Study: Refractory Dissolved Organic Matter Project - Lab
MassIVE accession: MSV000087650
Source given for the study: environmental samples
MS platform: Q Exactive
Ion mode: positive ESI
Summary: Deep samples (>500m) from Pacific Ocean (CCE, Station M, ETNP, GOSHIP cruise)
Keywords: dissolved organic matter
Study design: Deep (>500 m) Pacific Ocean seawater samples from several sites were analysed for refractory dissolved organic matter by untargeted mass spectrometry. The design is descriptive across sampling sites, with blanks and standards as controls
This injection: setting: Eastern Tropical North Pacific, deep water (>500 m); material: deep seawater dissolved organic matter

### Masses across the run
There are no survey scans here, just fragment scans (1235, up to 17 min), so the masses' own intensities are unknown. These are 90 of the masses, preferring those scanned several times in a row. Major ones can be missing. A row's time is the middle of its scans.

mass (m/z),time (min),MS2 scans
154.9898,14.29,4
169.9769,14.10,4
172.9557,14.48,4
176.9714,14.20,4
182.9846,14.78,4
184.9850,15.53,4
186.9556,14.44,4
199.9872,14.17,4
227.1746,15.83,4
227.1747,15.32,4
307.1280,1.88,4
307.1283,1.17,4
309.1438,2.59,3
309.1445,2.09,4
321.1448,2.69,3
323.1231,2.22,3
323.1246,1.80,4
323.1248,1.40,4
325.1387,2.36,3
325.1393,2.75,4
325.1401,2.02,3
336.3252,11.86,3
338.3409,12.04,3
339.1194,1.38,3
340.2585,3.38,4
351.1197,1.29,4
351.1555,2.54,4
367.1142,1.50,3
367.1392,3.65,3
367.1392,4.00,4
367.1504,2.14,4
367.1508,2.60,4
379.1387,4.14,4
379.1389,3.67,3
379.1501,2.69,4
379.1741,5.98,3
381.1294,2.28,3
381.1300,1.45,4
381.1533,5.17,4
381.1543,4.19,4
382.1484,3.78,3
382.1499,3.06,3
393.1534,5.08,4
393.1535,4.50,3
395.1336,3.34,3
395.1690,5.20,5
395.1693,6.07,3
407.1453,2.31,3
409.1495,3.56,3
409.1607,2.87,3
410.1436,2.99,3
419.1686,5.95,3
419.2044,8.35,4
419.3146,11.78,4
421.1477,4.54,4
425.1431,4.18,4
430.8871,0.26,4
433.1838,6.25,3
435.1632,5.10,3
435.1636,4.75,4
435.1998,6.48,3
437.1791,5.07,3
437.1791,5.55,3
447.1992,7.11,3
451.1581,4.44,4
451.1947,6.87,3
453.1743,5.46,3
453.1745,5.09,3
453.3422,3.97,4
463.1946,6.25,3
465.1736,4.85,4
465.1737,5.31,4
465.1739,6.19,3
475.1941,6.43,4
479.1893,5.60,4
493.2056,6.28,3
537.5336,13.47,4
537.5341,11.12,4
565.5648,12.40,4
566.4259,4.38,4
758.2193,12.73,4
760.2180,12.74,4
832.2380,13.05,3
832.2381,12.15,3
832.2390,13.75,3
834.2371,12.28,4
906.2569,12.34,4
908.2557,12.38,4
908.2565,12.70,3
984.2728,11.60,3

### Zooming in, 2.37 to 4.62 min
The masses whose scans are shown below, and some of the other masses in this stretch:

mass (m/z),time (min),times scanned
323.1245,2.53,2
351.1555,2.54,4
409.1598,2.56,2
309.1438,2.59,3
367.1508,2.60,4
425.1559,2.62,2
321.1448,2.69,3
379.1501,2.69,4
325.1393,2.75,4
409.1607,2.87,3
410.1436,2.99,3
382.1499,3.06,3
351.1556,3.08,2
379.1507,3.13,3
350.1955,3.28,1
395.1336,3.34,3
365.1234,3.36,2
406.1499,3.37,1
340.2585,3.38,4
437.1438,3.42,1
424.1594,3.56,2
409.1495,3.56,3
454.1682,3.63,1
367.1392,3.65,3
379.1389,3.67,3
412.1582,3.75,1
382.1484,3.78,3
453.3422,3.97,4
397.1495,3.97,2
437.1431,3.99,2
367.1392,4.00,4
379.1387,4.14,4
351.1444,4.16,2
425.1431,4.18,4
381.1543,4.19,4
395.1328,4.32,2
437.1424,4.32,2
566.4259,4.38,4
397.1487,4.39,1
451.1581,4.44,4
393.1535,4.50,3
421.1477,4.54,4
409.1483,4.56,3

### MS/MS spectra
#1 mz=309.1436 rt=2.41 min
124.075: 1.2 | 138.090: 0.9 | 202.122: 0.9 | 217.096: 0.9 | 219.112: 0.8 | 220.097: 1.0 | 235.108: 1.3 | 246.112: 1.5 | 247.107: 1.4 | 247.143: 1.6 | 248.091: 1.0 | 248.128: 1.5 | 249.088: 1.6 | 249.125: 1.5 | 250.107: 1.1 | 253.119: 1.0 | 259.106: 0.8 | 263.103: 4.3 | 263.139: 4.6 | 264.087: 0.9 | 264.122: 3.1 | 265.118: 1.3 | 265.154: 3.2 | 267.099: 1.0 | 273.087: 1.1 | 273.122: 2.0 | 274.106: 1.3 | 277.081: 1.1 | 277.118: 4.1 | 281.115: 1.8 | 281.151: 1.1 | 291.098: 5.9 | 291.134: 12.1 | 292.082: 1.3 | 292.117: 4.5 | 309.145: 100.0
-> Ion formula C15H21N2O5+; adduct and structure open.
Fragment ions:
  309.145 C15H21N2O5+ (precursor)
  292.117 C15H18NO5+ (NH3 lost)
  291.134 C15H19N2O4+ (H2O lost)
  277.118 C14H17N2O4+ (CH4O lost)
  274.106 C15H16NO4+ (H2O + NH3 lost)
  273.122 C15H17N2O3+ (2 H2O lost)
  265.154 C14H21N2O3+ (CO2 lost)
  265.118 C13H17N2O4+ (C2H4O lost)
  264.122 C14H18NO4+ (CH3NO lost)
  263.139 C14H19N2O3+ (CH2O2 lost)
  259.106 C14H15N2O3+
  250.107 C13H16NO4+ (C2H5NO lost)
  248.128 C14H18NO3+ (CH3NO2 lost)
  248.091 C13H14NO4+ (C2H7NO lost)
  247.143 C14H19N2O2+ (CH2O3 lost)
  247.107 C13H15N2O3+ (C2H6O2 lost)
  246.112 C14H16NO3+ (CH5NO2 lost)
  235.108 C12H15N2O3+ (C3H6O2 lost)
  219.112 C12H15N2O2+ (C3H6O3 lost)
  217.096 C12H13N2O2+ (C3H8O3 lost)
  202.122 C13H16NO+ (C2H5NO4 lost)
  138.090 C8H12NO+ (C7H9NO4 lost)
  124.075 C7H10NO+ (C8H11NO4 lost)

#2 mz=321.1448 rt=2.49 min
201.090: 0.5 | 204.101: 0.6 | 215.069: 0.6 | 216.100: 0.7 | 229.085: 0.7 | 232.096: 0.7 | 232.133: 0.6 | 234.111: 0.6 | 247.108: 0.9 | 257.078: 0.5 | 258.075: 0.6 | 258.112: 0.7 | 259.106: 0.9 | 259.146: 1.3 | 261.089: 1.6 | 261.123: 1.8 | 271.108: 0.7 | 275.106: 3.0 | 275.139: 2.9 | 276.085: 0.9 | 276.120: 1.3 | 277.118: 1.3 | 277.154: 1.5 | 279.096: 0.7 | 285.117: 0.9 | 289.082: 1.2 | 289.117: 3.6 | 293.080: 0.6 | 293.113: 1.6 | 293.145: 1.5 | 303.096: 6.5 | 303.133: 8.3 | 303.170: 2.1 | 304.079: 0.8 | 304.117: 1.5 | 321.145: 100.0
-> Ion formula C16H21N2O5+; adduct and structure open.
Fragment ions:
  321.145 C16H21N2O5+ (precursor)
  304.117 C16H18NO5+ (NH3 lost)
  303.133 C16H19N2O4+ (H2O lost)
  289.117 C15H17N2O4+ (CH4O lost)
  279.096 C13H15N2O5+ (C3H6 lost)
  277.154 C15H21N2O3+ (CO2 lost)
  277.118 C14H17N2O4+ (C2H4O lost)
  276.085 C14H14NO5+ (C2H7N lost)
  275.139 C15H19N2O3+ (CH2O2 lost)
  271.108 C15H15N2O3+
  261.123 C14H17N2O3+ (C2H4O2 lost)
  259.106 C14H15N2O3+ (C2H6O2 lost)
  258.112 C15H16NO3+ (CH5NO2 lost)
  258.075 C14H12NO4+
  247.108 C13H15N2O3+ (C3H6O2 lost)
  234.111 C13H16NO3+ (C3H5NO2 lost)
  232.133 C14H18NO2+ (C2H3NO3 lost)
  232.096 C13H14NO3+ (C3H7NO2 lost)
  229.085 C14H13O3+ (C2H8N2O2 lost)
  216.100 C13H14NO2+ (C3H7NO3 lost)
  215.069 C13H11O3+ (C3H10N2O2 lost)
  204.101 C12H14NO2+ (C4H7NO3 lost)
  201.090 C13H13O2+ (C3H8N2O3 lost)

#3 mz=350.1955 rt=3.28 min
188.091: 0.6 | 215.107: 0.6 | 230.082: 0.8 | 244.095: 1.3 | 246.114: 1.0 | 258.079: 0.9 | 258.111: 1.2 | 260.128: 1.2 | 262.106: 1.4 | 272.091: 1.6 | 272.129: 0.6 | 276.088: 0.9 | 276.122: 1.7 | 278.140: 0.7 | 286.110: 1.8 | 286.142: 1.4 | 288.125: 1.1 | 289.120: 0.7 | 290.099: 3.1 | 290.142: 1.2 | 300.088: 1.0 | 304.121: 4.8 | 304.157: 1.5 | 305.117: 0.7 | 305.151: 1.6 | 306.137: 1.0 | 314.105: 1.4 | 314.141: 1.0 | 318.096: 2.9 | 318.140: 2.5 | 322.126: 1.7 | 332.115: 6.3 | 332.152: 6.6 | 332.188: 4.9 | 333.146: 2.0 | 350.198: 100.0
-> Unknown.

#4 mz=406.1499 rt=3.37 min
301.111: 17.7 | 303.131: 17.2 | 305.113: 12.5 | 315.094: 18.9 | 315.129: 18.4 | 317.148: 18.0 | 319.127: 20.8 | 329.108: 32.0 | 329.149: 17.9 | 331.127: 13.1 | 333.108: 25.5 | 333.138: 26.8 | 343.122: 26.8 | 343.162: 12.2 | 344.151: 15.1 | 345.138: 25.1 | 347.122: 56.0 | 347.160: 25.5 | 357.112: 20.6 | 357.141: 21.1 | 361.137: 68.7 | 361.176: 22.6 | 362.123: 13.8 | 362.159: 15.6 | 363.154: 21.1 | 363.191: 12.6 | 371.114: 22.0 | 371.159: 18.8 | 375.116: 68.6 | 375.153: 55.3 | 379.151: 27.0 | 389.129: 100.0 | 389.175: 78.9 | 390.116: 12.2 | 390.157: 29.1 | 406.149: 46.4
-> Losses from the precursor: CO2 to 362.159.

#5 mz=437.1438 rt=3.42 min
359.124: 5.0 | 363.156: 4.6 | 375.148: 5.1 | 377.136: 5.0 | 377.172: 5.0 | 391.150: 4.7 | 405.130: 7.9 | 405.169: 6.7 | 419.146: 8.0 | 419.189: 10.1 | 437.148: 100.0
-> Ion formula probably C21H25O10+. This scan alone may not settle the call.

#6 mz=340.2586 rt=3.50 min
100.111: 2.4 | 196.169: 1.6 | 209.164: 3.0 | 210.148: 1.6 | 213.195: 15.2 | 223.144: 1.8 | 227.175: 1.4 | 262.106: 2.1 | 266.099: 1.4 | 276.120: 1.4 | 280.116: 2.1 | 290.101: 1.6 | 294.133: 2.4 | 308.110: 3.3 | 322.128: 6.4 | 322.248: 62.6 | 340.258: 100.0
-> Ion C18H34N3O3+, likely [M+H]+ of C18H33N3O3; structure open.
Fragment ions:
  340.258 C18H34N3O3+ (precursor)
  322.248 C18H32N3O2+ (H2O lost)
  213.195 C12H25N2O+ (C6H9NO2 lost)
  209.164 C12H21N2O+ (C6H13NO2 lost)
Structure candidates for C18H33N3O3 [M+H]+, most likely first:
  O=C1CCCCCNC(=O)CCCCC(=O)NCCCCCCN1 (in silico) (0.17)
  O=C1CCCCCNC(=O)CCCCCNC(=O)CCCCCN1 (0.12)
  not listed (0.71)

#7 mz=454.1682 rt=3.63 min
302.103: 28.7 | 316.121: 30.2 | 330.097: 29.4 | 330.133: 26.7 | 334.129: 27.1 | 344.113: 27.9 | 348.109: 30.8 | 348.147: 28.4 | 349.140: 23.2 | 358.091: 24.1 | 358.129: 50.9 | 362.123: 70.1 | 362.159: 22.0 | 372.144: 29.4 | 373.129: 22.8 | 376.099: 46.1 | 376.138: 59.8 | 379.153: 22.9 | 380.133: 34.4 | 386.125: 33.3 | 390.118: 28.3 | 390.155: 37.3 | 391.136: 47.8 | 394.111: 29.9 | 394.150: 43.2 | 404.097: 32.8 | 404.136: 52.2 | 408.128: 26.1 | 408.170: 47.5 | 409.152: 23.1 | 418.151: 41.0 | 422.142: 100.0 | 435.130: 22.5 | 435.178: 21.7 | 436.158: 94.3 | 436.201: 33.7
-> Ion C23H22F2N5O3+, likely [M+H]+ of C23H21F2N5O3; structure open.
Fragment ions:
  422.142 C22H18F2N5O2+ (CH4O lost)
  409.152 C21H20FN5O3+•
  391.136 C22H17F2N4O+ (CH5NO2 lost)
  390.155 C21H20N5O3+ (C2H2F2 lost)
  379.153 C21H20FN4O2+ (C2H2FNO lost)
  376.138 C20H18N5O3+ (C3H4F2 lost)
  376.099 C20H12F2N5O+
  373.129 C21H17N4O3+ (C2H5F2N lost)
  362.123 C19H16N5O3+ (C4H6F2 lost)
  358.091 C22H12F2N2O+•
  349.140 C20H19N3O3+•
  330.133 C19H16N5O+ (C4H6F2O2 lost)
  330.097 C18H12N5O2+ (C5H10F2O lost)
  316.121 C12H16F2N5O3+ (C11H6 lost)
Structure candidates for C23H21F2N5O3 [M+H]+, most likely first:
  COC1(c2cc(C#N)cc(-c3cn(C4CC4(F)F)c4cnc(NC(C)=O)cc34)n2)CCOC1 (0.38)
  not listed (0.62)

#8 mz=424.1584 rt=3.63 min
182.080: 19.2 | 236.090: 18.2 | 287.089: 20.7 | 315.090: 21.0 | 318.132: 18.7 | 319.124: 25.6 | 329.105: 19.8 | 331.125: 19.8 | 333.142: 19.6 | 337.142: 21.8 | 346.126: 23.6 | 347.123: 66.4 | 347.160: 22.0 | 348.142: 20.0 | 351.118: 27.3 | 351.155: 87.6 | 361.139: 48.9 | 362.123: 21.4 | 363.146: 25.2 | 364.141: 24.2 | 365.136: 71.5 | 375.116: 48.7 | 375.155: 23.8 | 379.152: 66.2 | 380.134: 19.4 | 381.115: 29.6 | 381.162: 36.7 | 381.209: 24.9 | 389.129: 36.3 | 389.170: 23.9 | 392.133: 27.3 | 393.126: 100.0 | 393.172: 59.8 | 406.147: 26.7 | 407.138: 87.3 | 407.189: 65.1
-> Losses from the precursor: H2O to 406.147, CH4O to 392.133.

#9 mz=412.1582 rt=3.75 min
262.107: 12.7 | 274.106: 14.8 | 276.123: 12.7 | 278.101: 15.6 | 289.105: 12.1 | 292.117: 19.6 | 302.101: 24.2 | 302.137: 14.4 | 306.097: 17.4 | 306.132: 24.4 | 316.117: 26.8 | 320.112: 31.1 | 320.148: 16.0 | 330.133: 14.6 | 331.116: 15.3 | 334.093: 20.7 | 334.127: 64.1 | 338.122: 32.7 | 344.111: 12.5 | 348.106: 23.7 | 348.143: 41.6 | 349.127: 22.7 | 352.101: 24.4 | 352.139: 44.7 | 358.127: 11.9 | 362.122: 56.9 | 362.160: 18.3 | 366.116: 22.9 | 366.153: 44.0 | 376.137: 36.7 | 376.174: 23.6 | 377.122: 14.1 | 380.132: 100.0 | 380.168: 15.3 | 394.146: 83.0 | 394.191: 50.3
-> Losses from the precursor: H2O to 394.146, CH4O to 380.132, 2 H2O to 376.137, C2H6O to 366.116.

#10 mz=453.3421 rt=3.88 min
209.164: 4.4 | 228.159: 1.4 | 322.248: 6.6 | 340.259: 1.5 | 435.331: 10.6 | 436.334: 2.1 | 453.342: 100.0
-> Ion formula C24H45N4O4+; adduct and structure open. Class: Lactams.
Fragment ions:
  453.342 C24H45N4O4+ (precursor)
  435.331 C24H43N4O3+ (H2O lost)
  340.259 C18H34N3O3+ (C6H11NO lost)
  322.248 C18H32N3O2+ (C6H13NO2 lost)
  228.159 C12H22NO3+
  209.164 C12H21N2O+

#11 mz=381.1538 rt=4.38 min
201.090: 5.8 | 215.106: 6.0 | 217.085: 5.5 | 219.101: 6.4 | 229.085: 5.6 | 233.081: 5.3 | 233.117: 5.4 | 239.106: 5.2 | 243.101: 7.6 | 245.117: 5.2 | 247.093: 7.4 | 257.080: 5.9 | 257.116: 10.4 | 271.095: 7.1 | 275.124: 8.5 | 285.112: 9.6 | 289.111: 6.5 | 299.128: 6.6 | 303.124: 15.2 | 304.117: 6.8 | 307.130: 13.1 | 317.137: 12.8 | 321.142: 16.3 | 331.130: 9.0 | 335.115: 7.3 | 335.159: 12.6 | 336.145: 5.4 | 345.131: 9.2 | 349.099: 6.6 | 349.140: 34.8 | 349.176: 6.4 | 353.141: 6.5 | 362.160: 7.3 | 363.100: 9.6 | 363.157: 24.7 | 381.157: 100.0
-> Losses from the precursor: 2 H2O to 345.131, CH2O2 + H2O to 317.137, C6H10O5 to 219.101, C6H12O6 to 201.090.

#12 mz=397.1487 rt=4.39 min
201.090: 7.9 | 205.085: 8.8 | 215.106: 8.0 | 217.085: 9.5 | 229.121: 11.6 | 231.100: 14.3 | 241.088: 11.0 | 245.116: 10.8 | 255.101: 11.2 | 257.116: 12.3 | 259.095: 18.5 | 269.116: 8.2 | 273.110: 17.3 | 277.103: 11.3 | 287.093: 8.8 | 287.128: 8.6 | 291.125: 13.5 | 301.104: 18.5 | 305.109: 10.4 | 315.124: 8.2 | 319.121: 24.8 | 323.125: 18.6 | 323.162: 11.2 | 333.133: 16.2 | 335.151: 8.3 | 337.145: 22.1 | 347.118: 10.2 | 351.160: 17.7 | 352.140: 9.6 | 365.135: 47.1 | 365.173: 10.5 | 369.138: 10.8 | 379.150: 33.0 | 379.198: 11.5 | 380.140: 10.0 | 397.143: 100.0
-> Losses from the precursor: CH2O2 + H2O to 333.133, C6H12O6 to 217.085.

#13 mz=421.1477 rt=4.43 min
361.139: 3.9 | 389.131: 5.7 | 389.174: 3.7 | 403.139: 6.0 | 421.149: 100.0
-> Ion formula C21H25O9+; adduct and structure open. This scan alone may not settle the call.

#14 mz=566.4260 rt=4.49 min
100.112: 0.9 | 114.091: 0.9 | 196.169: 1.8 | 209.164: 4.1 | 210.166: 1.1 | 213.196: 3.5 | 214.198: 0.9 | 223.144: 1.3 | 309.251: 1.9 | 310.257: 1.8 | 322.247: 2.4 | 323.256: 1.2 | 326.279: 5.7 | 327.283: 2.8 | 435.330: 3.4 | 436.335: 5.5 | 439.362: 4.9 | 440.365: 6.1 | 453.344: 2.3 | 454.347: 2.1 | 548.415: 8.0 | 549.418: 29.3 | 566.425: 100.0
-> Ion formula probably C30H56N5O5+. This scan alone may not settle the call.

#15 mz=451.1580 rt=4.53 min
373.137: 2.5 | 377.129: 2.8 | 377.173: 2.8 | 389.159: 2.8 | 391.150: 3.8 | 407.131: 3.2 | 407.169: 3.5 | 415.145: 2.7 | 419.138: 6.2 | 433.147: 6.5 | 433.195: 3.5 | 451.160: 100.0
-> Ion formula C22H27O10+; adduct and structure open. This scan alone may not settle the call.

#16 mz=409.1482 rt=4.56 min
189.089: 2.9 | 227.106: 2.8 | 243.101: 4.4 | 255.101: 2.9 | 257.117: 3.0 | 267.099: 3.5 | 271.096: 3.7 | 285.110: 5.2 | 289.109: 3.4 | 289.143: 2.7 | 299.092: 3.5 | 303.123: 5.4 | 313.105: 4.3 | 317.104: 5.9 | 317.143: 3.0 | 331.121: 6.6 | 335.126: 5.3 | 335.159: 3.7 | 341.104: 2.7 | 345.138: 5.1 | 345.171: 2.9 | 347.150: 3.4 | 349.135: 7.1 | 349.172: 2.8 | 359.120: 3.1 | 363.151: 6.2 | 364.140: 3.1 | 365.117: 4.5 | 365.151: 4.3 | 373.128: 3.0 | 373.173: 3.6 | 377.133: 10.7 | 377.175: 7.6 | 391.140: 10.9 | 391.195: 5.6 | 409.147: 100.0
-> Ion formula probably C20H25O9+.

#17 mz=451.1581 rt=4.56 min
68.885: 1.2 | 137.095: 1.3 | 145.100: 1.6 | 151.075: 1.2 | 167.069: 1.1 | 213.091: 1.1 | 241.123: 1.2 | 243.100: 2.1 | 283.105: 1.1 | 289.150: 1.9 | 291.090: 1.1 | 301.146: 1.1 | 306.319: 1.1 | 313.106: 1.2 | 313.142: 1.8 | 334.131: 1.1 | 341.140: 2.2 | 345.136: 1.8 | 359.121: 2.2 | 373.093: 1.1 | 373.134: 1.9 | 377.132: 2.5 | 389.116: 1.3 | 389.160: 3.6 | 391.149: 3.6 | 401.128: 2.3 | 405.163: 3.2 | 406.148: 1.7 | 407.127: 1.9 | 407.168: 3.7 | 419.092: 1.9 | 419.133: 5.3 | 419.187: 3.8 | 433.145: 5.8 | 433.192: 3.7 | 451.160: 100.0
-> Ion formula C22H27O10+; adduct and structure open. This scan alone may not settle the call.

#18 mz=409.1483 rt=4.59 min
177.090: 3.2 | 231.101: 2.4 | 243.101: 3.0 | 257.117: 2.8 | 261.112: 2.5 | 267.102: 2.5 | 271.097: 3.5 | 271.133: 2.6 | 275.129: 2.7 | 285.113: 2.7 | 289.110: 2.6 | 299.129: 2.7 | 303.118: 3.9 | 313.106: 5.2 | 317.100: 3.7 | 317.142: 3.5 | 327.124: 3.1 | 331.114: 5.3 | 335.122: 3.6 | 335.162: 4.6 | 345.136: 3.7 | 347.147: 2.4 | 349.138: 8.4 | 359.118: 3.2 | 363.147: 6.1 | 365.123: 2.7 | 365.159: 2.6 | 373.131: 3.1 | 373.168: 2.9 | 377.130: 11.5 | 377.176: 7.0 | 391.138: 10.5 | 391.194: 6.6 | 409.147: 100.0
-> Ion formula probably C20H25O9+.

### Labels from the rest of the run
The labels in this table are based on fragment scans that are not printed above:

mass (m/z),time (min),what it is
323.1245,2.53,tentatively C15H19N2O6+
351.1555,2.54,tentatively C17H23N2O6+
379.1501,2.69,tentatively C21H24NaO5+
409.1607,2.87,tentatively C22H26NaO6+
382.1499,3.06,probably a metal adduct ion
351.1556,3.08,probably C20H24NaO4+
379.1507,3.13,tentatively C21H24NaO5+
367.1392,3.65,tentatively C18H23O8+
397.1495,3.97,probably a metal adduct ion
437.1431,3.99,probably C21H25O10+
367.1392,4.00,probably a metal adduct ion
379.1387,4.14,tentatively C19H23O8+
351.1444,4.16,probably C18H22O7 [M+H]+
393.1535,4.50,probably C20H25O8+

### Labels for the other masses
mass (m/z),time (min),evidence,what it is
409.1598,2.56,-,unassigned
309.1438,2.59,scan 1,C15H21N2O5+
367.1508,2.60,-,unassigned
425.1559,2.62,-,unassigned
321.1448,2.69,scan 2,C16H21N2O5+
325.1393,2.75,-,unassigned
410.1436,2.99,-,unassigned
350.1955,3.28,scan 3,unassigned
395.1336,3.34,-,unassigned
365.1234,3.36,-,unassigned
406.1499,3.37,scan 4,unassigned
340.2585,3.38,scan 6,probably C18H33N3O3 [M+H]+
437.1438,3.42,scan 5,tentatively C21H25O10+
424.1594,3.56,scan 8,unassigned
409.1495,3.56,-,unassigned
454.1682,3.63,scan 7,probably C23H21F2N5O3 [M+H]+
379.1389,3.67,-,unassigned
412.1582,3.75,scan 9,unassigned
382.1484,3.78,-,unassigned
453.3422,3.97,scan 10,C24H45N4O4+
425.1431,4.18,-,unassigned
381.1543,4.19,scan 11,unassigned
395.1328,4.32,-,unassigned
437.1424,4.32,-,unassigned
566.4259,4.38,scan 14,tentatively C30H56N5O5+
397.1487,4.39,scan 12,unassigned
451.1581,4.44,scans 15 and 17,probably C22H27O10+
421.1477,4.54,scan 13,probably C21H25O9+
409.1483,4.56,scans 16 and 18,tentatively C20H25O9+